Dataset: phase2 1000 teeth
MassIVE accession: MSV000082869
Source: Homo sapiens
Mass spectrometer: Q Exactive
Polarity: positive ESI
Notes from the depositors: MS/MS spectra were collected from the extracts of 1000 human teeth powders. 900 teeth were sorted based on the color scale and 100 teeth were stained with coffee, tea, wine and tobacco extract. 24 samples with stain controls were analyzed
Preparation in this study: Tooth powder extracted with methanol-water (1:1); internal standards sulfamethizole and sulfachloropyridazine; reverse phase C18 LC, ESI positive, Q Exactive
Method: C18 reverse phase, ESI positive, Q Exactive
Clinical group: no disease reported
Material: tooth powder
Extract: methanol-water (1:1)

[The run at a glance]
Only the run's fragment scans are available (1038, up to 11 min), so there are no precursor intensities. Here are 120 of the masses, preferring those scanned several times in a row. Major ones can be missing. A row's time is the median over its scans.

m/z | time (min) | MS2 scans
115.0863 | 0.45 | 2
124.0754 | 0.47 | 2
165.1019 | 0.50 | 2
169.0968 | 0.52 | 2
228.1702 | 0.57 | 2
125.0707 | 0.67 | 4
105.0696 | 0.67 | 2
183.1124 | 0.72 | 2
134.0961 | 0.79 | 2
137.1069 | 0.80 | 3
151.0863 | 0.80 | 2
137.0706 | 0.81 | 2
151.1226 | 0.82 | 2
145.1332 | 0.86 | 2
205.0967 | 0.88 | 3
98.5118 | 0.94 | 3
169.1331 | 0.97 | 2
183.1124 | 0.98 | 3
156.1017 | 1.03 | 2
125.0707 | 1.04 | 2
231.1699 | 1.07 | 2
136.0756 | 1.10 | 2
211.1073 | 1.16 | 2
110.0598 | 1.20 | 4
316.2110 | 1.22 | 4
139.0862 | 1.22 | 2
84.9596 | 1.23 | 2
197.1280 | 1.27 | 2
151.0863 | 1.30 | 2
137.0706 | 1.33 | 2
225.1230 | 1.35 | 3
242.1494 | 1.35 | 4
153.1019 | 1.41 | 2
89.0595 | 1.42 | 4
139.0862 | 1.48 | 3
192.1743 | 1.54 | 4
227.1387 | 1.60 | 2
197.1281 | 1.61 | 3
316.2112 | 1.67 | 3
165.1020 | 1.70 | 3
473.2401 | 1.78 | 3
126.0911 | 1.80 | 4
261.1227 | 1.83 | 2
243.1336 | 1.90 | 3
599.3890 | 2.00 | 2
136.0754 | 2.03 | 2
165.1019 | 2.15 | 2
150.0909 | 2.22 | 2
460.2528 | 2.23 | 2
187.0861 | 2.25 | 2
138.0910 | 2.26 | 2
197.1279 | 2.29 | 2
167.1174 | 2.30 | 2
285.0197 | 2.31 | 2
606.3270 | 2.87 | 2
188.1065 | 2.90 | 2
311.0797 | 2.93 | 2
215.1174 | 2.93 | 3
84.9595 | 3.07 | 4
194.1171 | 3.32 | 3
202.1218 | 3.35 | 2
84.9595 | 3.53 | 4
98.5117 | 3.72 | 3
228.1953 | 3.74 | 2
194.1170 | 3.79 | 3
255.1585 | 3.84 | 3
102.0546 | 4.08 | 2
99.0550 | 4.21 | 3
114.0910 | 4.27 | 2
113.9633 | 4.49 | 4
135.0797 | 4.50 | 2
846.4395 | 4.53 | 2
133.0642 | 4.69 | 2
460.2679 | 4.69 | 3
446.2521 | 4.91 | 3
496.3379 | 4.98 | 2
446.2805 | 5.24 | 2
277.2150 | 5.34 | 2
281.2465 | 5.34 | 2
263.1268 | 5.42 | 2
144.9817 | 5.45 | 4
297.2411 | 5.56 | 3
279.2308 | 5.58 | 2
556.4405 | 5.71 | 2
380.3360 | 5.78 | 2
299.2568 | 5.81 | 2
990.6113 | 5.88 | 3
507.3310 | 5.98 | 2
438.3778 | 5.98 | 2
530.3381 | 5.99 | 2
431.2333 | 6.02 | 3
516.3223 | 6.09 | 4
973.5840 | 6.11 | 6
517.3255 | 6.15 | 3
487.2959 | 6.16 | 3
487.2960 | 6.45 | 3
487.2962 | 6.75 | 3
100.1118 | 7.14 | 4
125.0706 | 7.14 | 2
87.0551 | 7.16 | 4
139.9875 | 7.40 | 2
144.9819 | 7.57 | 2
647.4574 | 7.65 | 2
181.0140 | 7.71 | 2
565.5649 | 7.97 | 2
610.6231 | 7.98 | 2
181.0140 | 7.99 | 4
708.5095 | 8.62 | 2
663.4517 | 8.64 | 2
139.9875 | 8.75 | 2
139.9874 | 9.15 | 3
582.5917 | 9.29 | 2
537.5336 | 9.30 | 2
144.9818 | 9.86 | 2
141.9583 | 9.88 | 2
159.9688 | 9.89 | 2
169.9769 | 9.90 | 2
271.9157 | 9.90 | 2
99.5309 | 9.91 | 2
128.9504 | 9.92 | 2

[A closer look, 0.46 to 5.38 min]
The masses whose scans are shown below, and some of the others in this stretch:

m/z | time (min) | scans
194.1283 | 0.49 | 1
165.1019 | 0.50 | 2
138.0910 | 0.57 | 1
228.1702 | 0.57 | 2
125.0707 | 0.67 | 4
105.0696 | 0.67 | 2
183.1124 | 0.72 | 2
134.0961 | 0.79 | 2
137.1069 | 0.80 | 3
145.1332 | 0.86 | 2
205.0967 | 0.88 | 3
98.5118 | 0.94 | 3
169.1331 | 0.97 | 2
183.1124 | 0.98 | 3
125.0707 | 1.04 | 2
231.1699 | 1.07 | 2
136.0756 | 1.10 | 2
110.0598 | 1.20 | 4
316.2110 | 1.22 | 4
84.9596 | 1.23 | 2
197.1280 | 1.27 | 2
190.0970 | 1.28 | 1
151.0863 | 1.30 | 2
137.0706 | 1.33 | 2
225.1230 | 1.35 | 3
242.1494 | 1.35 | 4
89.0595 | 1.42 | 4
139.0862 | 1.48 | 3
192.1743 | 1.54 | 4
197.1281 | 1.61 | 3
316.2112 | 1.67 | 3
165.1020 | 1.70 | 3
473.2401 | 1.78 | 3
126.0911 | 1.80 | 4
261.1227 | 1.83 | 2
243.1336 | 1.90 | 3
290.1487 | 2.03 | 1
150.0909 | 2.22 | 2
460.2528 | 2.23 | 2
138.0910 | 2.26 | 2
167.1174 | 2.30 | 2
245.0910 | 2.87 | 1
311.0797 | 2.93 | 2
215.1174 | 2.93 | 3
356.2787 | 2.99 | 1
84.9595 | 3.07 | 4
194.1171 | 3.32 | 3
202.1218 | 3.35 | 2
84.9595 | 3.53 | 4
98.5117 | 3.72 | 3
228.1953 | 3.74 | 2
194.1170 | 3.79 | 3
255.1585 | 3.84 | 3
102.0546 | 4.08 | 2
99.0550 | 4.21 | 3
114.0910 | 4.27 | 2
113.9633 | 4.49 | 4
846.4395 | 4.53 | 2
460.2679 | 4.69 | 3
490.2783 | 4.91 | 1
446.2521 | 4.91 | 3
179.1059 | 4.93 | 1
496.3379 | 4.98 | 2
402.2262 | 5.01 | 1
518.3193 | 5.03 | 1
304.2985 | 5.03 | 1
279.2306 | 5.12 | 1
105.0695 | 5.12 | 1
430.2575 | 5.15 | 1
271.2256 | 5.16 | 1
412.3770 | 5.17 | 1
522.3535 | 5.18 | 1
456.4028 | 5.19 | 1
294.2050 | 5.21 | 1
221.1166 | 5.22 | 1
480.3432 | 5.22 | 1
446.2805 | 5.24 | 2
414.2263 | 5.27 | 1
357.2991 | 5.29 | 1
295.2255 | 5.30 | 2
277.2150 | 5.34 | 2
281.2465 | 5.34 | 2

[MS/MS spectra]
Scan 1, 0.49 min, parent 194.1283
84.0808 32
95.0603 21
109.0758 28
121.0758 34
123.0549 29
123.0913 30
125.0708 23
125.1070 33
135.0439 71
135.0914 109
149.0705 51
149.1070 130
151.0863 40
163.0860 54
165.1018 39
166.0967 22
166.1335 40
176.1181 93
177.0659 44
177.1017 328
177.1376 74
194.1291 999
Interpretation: Ion formula C10H16N3O+; adduct and structure open.
Assigned peaks:
  194.1291 C10H16N3O+ (precursor)
  177.1017 C10H13N2O+ (loss of NH3)
  176.1181 C10H14N3+ (loss of H2O)
  166.1335 C9H16N3+ (loss of CO)
  166.0967 C8H12N3O+ (loss of C2H4)
  165.1018 C9H13N2O+ (loss of CH3N)
  163.0860 C9H11N2O+ (loss of CH5N)
  151.0863 C8H11N2O+ (loss of C2H5N)
  149.1070 C9H13N2+ (loss of CH3NO)
  149.0705 C8H9N2O+ (loss of C2H7N)
  135.0914 C8H11N2+ (loss of C2H5NO)
  125.1070 C7H13N2+ (loss of C3H3NO)
  125.0708 C6H9N2O+ (loss of C4H7N)
  123.0913 C7H11N2+ (loss of C3H5NO)
  123.0549 C6H7N2O+ (loss of C4H9N)
  121.0758 C7H9N2+ (loss of C3H7NO)
  109.0758 C6H9N2+ (loss of C4H7NO)
  95.0603 C5H7N2+ (loss of C5H9NO)
  84.0808 C5H10N+

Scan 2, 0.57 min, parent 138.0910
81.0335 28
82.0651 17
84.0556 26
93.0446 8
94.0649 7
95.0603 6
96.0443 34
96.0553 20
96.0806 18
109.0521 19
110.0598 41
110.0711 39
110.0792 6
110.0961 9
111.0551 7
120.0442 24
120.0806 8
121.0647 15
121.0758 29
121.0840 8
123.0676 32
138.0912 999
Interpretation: Likely formula C8H11NO ([M+H]+, ion C8H12NO+).
Assigned peaks:
  138.0912 C8H12NO+ (precursor)
  123.0676 C7H9NO+•
  121.0647 C8H9O+ (loss of NH3)
  120.0806 C8H10N+ (loss of H2O)
  110.0961 C7H12N+ (loss of CO)
  110.0598 C6H8NO+ (loss of C2H4)
  109.0521 C6H7NO+•
  96.0806 C6H10N+ (loss of C2H2O)
  96.0443 C5H6NO+ (loss of C3H6)
  94.0649 C6H8N+ (loss of C2H4O)
  82.0651 C5H8N+ (loss of C3H4O)
  81.0335 C5H5O+ (loss of C3H7N)

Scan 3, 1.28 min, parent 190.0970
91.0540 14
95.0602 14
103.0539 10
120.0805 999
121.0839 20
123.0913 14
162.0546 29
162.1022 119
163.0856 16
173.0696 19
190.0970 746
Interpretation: Likely formula C10H11N3O ([M+H]+, ion C10H12N3O+).
Chance of each structure for C10H11N3O [M+H]+:
  2-amino-4-benzyl-1,4-dihydroimidazol-5-one, NC1=NC(Cc2ccccc2)C(=O)N1, p=0.13
  not listed, p=0.87
Assigned peaks:
  190.0970 C10H12N3O+ (precursor)
  162.1022 C9H12N3+ (loss of CO)
  120.0805 C8H10N+ (loss of C2H2N2O)

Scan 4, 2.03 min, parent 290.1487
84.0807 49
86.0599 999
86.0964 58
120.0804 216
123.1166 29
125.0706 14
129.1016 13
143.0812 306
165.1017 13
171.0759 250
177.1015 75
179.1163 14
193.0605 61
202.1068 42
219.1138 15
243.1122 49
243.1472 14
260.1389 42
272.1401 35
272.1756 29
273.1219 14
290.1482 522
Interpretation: Likely formula C15H19N3O3 ([M+H]+, ion C15H20N3O3+). Class: Carboxylic acids and derivatives.
Chance of each structure for C15H19N3O3 [M+H]+:
  O=C(NCC(=O)N1CCc2ccccc21)C1CC(O)CN1, p=0.44
  not listed, p=0.56
Assigned peaks:
  290.1482 C15H20N3O3+ (precursor)
  260.1389 C14H18N3O2+ (loss of CH2O)
  243.1122 C14H15N2O2+ (loss of CH5NO)
  193.0605 C9H9N2O3+ (loss of C6H11N)
  177.1015 C10H13N2O+
  171.0759 C7H11N2O3+
  143.0812 C6H11N2O2+
  120.0804 C8H10N+
  86.0964 C5H12N+
  86.0599 C4H8NO+
  84.0807 C5H10N+

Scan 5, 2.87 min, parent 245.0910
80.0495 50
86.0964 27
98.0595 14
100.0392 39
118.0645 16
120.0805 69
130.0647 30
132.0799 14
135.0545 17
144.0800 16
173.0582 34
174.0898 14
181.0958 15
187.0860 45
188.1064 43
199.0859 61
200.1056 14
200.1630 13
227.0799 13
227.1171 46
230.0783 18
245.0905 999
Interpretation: Best ion formula, uncertain: C13H13N2O3+.
Assigned peaks:
  245.0905 C13H13N2O3+ (precursor)
  227.0799 C13H11N2O2+ (loss of H2O)
  199.0859 C12H11N2O+ (loss of CH2O2)
  187.0860 C11H11N2O+ (loss of C2H2O2)
  144.0800 C10H10N+
  135.0545 C7H7N2O+
  132.0799 C9H10N+
  130.0647 C9H8N+
  120.0805 C8H10N+
  118.0645 C8H8N+
  100.0392 C4H6NO2+
  98.0595 C5H8NO+
  80.0495 C5H6N+

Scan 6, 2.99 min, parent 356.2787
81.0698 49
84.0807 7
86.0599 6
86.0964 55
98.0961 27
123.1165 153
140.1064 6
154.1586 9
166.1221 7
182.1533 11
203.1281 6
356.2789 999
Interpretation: Ion formula C20H38NO4+; adduct and structure open.
Assigned peaks:
  356.2789 C20H38NO4+ (precursor)
  182.1533 C11H20NO+
  166.1221 C10H16NO+
  154.1586 C10H20N+
  123.1165 C9H15+
  98.0961 C6H12N+
  86.0964 C5H12N+
  84.0807 C5H10N+
  81.0698 C6H9+

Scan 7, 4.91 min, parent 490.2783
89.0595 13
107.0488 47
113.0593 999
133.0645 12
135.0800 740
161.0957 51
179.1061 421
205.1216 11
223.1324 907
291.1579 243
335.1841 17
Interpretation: Likely formula C27H36O7 ([M+NH4]+, ion C27H40NO7+).
Assigned peaks:
  291.1579 C17H23O4+
  223.1324 C13H19O3+
  179.1061 C11H15O2+
  161.0957 C11H13O+
  135.0800 C9H11O+
  113.0593 C6H9O2+
  107.0488 C7H7O+

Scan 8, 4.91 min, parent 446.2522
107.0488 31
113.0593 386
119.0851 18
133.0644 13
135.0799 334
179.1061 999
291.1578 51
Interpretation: Ion formula C25H36NO6+; adduct and structure open. Class: Benzene and substituted derivatives.
Assigned peaks:
  291.1578 C17H23O4+
  179.1061 C11H15O2+
  135.0799 C9H11O+
  113.0593 C6H9O2+

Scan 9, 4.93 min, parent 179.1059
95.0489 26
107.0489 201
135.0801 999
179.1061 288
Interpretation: Ion formula C11H15O2+; adduct and structure open. May be an in-source fragment.
Assigned peaks:
  179.1061 C11H15O2+ (precursor)
  135.0801 C9H11O+ (loss of C2H4O)
  107.0489 C7H7O+ (loss of C4H8O)

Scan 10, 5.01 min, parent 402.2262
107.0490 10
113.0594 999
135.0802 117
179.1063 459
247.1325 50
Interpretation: Likely formula C23H28O5 ([M+NH4]+, ion C23H32NO5+). Class: Benzene and substituted derivatives.
Chance of each structure for C23H28O5 [M+NH4]+:
  C=C(C)C(=O)OCCOc1ccc(C(C)(C)c2ccc(OCCO)cc2)cc1 (in silico), p=0.20
  not listed, p=0.80
Assigned peaks:
  247.1325 C15H19O3+
  179.1063 C11H15O2+
  135.0802 C9H11O+
  113.0594 C6H9O2+

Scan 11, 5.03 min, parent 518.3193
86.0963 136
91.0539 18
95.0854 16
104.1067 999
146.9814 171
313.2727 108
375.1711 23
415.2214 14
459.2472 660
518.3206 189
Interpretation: [M+Na]+ of LPC 16:0, C24H50NO7P; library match, given at the level the spectrum supports.
Assigned peaks:
  518.3206 C24H50NNaO7P+ (precursor)
  459.2472 C21H41NaO7P+ (loss of C3H9N)
  415.2214 C19H37NaO6P+
  313.2727 C19H37O3+
  146.9814 C2H5NaO4P+
  104.1067 C5H14NO+
  95.0854 C7H11+
  86.0963 C5H12N+

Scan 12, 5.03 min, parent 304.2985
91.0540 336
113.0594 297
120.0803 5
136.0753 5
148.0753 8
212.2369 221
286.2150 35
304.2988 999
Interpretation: [M]+ of C21H38N: Benzododecinium, CCCCCCCCCCCC[N+](C)(C)Cc1ccccc1, or an isomer much like it. Class: Benzene and substituted derivatives.
Assigned peaks:
  304.2988 C21H38N+ (precursor)
  212.2369 C14H30N+ (loss of C7H8)
  91.0540 C7H7+

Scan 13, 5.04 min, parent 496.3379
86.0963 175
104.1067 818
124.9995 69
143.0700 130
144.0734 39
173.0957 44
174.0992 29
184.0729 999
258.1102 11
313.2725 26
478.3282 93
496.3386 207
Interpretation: Elutes with scan 11, and the two masses fit one molecule, C24H50NO7P, as [M+Na]+ there and [M+H]+ here. [M+H]+ of LPC 16:0, C24H50NO7P (rule-based lipid annotation). Branching and the place of the chain on the backbone are not determined.
Assigned peaks:
  496.3386 C24H51NO7P+ (precursor)
  478.3282 C24H49NO6P+ (loss of H2O)
  184.0729 C5H15NO4P+
  173.0957 C12H13O+
  143.0700 C7H11O3+
  124.9995 C2H6O4P+
  104.1067 C5H14NO+
  86.0963 C5H12N+

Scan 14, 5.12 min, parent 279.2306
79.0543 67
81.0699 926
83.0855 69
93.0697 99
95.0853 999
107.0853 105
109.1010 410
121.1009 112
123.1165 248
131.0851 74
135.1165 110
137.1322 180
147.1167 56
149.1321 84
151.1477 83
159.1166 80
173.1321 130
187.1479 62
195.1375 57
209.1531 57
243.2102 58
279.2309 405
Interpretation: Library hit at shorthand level: FA 18:3 | C18H30O2 | [M+H]+.
Assigned peaks:
  279.2309 C18H31O2+ (precursor)
  243.2102 C18H27+ (loss of 2 H2O)
  209.1531 C13H21O2+ (loss of C5H10)
  195.1375 C12H19O2+ (loss of C6H12)
  151.1477 C11H19+
  149.1321 C11H17+
  147.1167 C11H15+
  137.1322 C10H17+
  135.1165 C10H15+
  131.0851 C10H11+
  123.1165 C9H15+
  121.1009 C9H13+
  109.1010 C8H13+
  107.0853 C8H11+
  95.0853 C7H11+
  93.0697 C7H9+
  83.0855 C6H11+
  81.0699 C6H9+
  79.0543 C6H7+

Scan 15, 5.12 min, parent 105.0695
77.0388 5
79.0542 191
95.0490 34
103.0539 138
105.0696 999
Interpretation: Ion formula C8H9+; adduct and structure open.
Assigned peaks:
  105.0696 C8H9+ (precursor)
  79.0542 C6H7+ (loss of C2H2)

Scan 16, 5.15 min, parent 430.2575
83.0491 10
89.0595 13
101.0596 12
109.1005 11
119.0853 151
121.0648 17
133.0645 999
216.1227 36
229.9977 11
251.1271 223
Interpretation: Best ion formula, uncertain: C25H36NO5+.
Assigned peaks:
  251.1271 C14H19O4+
  133.0645 C9H9O+
  119.0853 C9H11+

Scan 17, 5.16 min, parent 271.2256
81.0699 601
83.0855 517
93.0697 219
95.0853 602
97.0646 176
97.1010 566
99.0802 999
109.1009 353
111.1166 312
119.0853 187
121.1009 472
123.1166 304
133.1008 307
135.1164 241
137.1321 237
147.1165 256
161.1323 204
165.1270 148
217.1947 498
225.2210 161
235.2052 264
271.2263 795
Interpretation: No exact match. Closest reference: 12-Hydroxy lauric acid, O=C(O)CCCCCCCCCCCO ([M+H]+ 217.1798), shifted by +54.0470 (+C4H6). Ion C16H31O3+, neutral C16H30O3. Treat the relationship as a lead only.
Assigned peaks:
  271.2263 C16H31O3+ (precursor)
  235.2052 C16H27O+ (loss of 2 H2O)
  217.1947 C16H25+ (loss of 3 H2O)
  147.1165 C11H15+
  137.1321 C10H17+
  135.1164 C10H15+
  133.1008 C10H13+
  123.1166 C9H15+
  121.1009 C9H13+
  111.1166 C8H15+
  109.1009 C8H13+
  99.0802 C6H11O+
  97.1010 C7H13+
  97.0646 C6H9O+
  95.0853 C7H11+
  93.0697 C7H9+
  83.0855 C6H11+
  81.0699 C6H9+

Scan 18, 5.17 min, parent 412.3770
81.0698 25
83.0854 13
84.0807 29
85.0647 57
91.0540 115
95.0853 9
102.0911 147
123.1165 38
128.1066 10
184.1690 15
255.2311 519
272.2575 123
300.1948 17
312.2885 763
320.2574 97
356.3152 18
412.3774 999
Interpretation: Likely formula C25H49NO3 ([M+H]+, ion C25H50NO3+).
Chance of each structure for C25H49NO3 [M+H]+:
  CCCCCCCCCCCCCC(=O)OCCN1C(C)(C)CC(O)CC1(C)C (in silico), p=0.18
  not listed, p=0.82
Assigned peaks:
  412.3774 C25H50NO3+ (precursor)
  312.2885 C19H38NO2+
  272.2575 C16H34NO2+
  255.2311 C16H31O2+
  123.1165 C9H15+
  102.0911 C5H12NO+
  91.0540 C7H7+
  85.0647 C5H9O+

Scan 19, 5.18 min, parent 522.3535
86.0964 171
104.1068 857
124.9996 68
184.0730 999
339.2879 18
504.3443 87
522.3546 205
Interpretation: Level 3: LPC 18:1 | C26H52NO7P | [M+H]+.
Assigned peaks:
  522.3546 C26H53NO7P+ (precursor)
  504.3443 C26H51NO6P+ (loss of H2O)
  184.0730 C5H15NO4P+
  124.9996 C2H6O4P+
  104.1068 C5H14NO+
  86.0964 C5H12N+

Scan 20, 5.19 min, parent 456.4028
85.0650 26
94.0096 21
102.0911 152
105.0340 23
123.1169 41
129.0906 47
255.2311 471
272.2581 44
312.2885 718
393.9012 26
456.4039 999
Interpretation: Ion formula C27H54NO4+; adduct and structure open.
Assigned peaks:
  456.4039 C27H54NO4+ (precursor)
  312.2885 C19H38NO2+
  272.2581 C16H34NO2+
  255.2311 C16H31O2+
  129.0906 C7H13O2+
  123.1169 C9H15+
  102.0911 C5H12NO+

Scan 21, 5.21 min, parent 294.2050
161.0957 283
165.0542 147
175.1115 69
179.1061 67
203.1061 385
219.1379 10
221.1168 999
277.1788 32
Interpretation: Ion formula C17H28NO3+; adduct and structure open. Class: Benzene and substituted derivatives.
Assigned peaks:
  221.1168 C13H17O3+ (loss of C4H11N)
  179.1061 C11H15O2+
  175.1115 C12H15O+
  165.0542 C9H9O3+
  161.0957 C11H13O+

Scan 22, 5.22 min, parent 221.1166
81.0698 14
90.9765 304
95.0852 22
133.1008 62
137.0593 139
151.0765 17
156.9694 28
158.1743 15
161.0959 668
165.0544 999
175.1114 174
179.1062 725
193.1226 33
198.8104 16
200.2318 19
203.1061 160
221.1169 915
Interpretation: Ion formula C13H17O3+; adduct and structure open.
Assigned peaks:
  221.1169 C13H17O3+ (precursor)
  203.1061 C13H15O2+ (loss of H2O)
  179.1062 C11H15O2+ (loss of C2H2O)
  175.1114 C12H15O+ (loss of CH2O2)
  165.0544 C9H9O3+ (loss of C4H8)
  161.0959 C11H13O+ (loss of C2H4O2)
  137.0593 C8H9O2+ (loss of C5H8O)
  133.1008 C10H13+ (loss of C3H4O3)

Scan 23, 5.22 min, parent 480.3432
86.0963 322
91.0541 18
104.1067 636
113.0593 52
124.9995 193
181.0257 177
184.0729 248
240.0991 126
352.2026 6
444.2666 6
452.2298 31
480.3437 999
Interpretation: Likely formula C24H50NO6P ([M+H]+, ion C24H51NO6P+).
Assigned peaks:
  480.3437 C24H51NO6P+ (precursor)
  240.0991 C8H19NO5P+
  184.0729 C5H15NO4P+
  181.0257 C5H10O5P+
  124.9995 C2H6O4P+
  113.0593 C6H9O2+
  104.1067 C5H14NO+
  86.0963 C5H12N+

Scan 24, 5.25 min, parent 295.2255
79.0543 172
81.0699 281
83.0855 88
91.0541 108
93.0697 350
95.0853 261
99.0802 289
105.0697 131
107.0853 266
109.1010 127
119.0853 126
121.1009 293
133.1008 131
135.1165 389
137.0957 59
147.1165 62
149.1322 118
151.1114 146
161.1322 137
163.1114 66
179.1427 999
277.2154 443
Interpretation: Lipid FA 18:3;O (C18H30O3, [M+H]+), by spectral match.
Assigned peaks:
  277.2154 C18H29O2+ (loss of H2O)
  179.1427 C12H19O+
  163.1114 C11H15O+
  161.1322 C12H17+
  151.1114 C10H15O+
  149.1322 C11H17+
  147.1165 C11H15+
  137.0957 C9H13O+
  135.1165 C10H15+
  133.1008 C10H13+
  121.1009 C9H13+
  119.0853 C9H11+
  109.1010 C8H13+
  107.0853 C8H11+
  105.0697 C8H9+
  99.0802 C6H11O+
  95.0853 C7H11+
  93.0697 C7H9+
  91.0541 C7H7+
  83.0855 C6H11+
  81.0699 C6H9+
  79.0543 C6H7+

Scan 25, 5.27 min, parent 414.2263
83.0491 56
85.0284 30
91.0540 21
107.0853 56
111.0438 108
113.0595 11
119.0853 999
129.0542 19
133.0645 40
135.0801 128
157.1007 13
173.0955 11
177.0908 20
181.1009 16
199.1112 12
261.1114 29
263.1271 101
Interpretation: Ion formula C24H32NO5+; adduct and structure open.
Assigned peaks:
  263.1271 C15H19O4+
  135.0801 C9H11O+
  133.0645 C9H9O+
  119.0853 C9H11+
  111.0438 C6H7O2+
  107.0853 C8H11+
  83.0491 C5H7O+

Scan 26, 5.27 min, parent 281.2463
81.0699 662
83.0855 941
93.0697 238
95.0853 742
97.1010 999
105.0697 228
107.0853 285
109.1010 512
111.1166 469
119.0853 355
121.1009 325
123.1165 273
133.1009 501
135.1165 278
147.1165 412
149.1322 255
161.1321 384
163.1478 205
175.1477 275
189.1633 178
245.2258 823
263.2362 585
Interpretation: Likely formula C18H32O2 ([M+H]+, ion C18H33O2+).
Assigned peaks:
  263.2362 C18H31O+ (loss of H2O)
  245.2258 C18H29+ (loss of 2 H2O)
  163.1478 C12H19+
  149.1322 C11H17+
  147.1165 C11H15+
  135.1165 C10H15+
  133.1009 C10H13+
  123.1165 C9H15+
  121.1009 C9H13+
  119.0853 C9H11+
  111.1166 C8H15+
  109.1010 C8H13+
  107.0853 C8H11+
  105.0697 C8H9+
  97.1010 C7H13+
  95.0853 C7H11+
  93.0697 C7H9+
  83.0855 C6H11+
  81.0699 C6H9+

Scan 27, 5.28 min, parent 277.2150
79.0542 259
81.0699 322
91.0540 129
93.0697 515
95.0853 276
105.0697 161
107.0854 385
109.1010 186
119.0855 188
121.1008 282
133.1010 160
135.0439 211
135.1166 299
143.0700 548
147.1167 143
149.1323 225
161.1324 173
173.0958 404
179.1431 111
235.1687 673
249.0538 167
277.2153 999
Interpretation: Elutes with scan 24, and the two masses fit one molecule, C18H30O3, as [M+H]+ there and [M+H-H2O]+ here. So this ion is probably C18H29O2+.
Assigned peaks:
  277.2153 C18H29O2+ (precursor)
  235.1687 C15H23O2+ (loss of C3H6)
  179.1431 C12H19O+ (loss of C6H10O)
  161.1324 C12H17+
  149.1323 C11H17+
  147.1167 C11H15+
  135.1166 C10H15+
  135.0439 C8H7O2+
  133.1010 C10H13+
  121.1008 C9H13+
  119.0855 C9H11+
  109.1010 C8H13+
  107.0854 C8H11+
  105.0697 C8H9+
  95.0853 C7H11+
  93.0697 C7H9+
  91.0540 C7H7+
  81.0699 C6H9+
  79.0542 C6H7+

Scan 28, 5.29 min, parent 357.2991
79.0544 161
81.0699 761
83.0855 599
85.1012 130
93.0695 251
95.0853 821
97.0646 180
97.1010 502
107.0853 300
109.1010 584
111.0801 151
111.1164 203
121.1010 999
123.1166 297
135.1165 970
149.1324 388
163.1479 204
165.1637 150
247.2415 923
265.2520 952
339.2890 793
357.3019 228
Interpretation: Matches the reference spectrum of MG 18:1: C21H40O4, ion [M+H]+.
Assigned peaks:
  357.3019 C21H41O4+ (precursor)
  339.2890 C21H39O3+ (loss of H2O)
  265.2520 C18H33O+ (loss of C3H8O3)
  247.2415 C18H31+
  165.1637 C12H21+
  163.1479 C12H19+
  149.1324 C11H17+
  135.1165 C10H15+
  123.1166 C9H15+
  121.1010 C9H13+
  111.1164 C8H15+
  111.0801 C7H11O+
  109.1010 C8H13+
  107.0853 C8H11+
  97.1010 C7H13+
  97.0646 C6H9O+
  95.0853 C7H11+
  93.0695 C7H9+
  85.1012 C6H13+
  83.0855 C6H11+
  81.0699 C6H9+

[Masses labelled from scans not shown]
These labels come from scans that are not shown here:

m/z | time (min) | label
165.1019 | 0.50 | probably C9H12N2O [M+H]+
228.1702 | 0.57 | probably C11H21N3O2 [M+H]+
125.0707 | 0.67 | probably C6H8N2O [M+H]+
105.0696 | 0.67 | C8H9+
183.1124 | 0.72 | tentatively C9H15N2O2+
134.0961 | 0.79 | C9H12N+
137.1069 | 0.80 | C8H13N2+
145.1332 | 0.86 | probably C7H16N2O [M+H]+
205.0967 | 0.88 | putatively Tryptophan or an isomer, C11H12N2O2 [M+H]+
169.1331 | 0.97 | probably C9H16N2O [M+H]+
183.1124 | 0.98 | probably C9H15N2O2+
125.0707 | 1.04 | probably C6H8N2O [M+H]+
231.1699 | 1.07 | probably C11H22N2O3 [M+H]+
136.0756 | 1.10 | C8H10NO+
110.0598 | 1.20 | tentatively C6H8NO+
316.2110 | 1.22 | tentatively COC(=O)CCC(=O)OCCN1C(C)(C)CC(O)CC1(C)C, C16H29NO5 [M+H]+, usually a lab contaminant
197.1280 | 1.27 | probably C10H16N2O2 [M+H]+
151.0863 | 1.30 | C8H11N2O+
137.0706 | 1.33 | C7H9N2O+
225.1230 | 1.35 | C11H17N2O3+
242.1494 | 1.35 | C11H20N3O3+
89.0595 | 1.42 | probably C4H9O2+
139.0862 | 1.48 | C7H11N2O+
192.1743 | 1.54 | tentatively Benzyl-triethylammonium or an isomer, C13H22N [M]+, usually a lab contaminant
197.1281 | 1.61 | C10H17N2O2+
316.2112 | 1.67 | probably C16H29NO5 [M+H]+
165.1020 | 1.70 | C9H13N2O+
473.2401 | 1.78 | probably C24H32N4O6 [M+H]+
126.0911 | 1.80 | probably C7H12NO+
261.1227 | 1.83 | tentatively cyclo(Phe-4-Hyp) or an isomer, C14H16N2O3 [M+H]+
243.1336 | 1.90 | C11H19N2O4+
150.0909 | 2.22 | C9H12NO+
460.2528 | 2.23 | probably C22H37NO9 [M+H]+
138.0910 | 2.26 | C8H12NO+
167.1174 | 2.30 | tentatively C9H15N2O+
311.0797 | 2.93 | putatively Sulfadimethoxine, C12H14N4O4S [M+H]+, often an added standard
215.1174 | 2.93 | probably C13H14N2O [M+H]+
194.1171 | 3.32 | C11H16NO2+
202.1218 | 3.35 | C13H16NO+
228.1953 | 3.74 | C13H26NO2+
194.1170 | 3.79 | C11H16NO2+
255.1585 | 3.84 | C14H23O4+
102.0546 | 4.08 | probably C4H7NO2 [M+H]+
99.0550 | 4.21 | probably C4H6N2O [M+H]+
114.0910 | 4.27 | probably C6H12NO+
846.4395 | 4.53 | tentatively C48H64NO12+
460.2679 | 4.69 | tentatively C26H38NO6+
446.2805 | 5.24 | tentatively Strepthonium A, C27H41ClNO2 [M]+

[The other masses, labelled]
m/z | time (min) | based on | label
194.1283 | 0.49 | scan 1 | C10H16N3O+
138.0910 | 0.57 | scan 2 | probably C8H11NO [M+H]+
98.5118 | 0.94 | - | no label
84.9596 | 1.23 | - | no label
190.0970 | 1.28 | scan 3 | probably C10H11N3O [M+H]+
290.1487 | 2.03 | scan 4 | probably C15H19N3O3 [M+H]+
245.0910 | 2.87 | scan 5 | tentatively C13H13N2O3+
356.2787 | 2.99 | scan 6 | C20H38NO4+
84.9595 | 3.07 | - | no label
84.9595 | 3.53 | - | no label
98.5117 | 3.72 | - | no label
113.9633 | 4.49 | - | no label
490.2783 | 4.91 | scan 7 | probably C27H36O7 [M+NH4]+
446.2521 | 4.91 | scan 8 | C25H36NO6+
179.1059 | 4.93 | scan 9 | C11H15O2+
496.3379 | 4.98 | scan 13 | LPC 16:0, C24H50NO7P [M+H]+
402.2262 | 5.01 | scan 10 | probably C23H28O5 [M+NH4]+
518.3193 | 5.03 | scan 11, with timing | probably [M+Na]+ of the molecule that gives 496.3379 (LPC 16:0)
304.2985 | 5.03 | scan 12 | Benzododecinium or an isomer, C21H38N [M]+, usually a lab contaminant
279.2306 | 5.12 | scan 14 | putatively FA 18:3, C18H30O2 [M+H]+
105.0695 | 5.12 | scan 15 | C8H9+
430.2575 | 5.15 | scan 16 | tentatively C25H36NO5+
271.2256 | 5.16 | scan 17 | probably C16H30O3 [M+H]+
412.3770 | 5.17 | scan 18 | probably C25H49NO3 [M+H]+
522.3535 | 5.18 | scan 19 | LPC 18:1, C26H52NO7P [M+H]+
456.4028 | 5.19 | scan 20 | C27H54NO4+
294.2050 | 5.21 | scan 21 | C17H28NO3+
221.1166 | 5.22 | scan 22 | C13H17O3+
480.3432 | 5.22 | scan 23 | probably C24H50NO6P [M+H]+
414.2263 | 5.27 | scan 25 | C24H32NO5+
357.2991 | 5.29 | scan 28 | putatively MG 18:1, C21H40O4 [M+H]+
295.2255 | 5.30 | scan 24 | putatively FA 18:3;O, C18H30O3 [M+H]+
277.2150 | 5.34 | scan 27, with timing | probably [M+H-H2O]+ of the molecule that gives 295.2255 (putatively FA 18:3;O)
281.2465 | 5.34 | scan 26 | probably C18H32O2 [M+H]+

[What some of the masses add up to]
- At 4.98 min, 2 masses probably come from one molecule, LPC 16:0 (C24H50NO7P): 496.3379 [M+H]+ and 518.3193 [M+Na]+.
- At 5.30 min, 2 masses probably come from one molecule, putatively FA 18:3;O (C18H30O3): 295.2255 [M+H]+ and 277.2150 [M+H-H2O]+.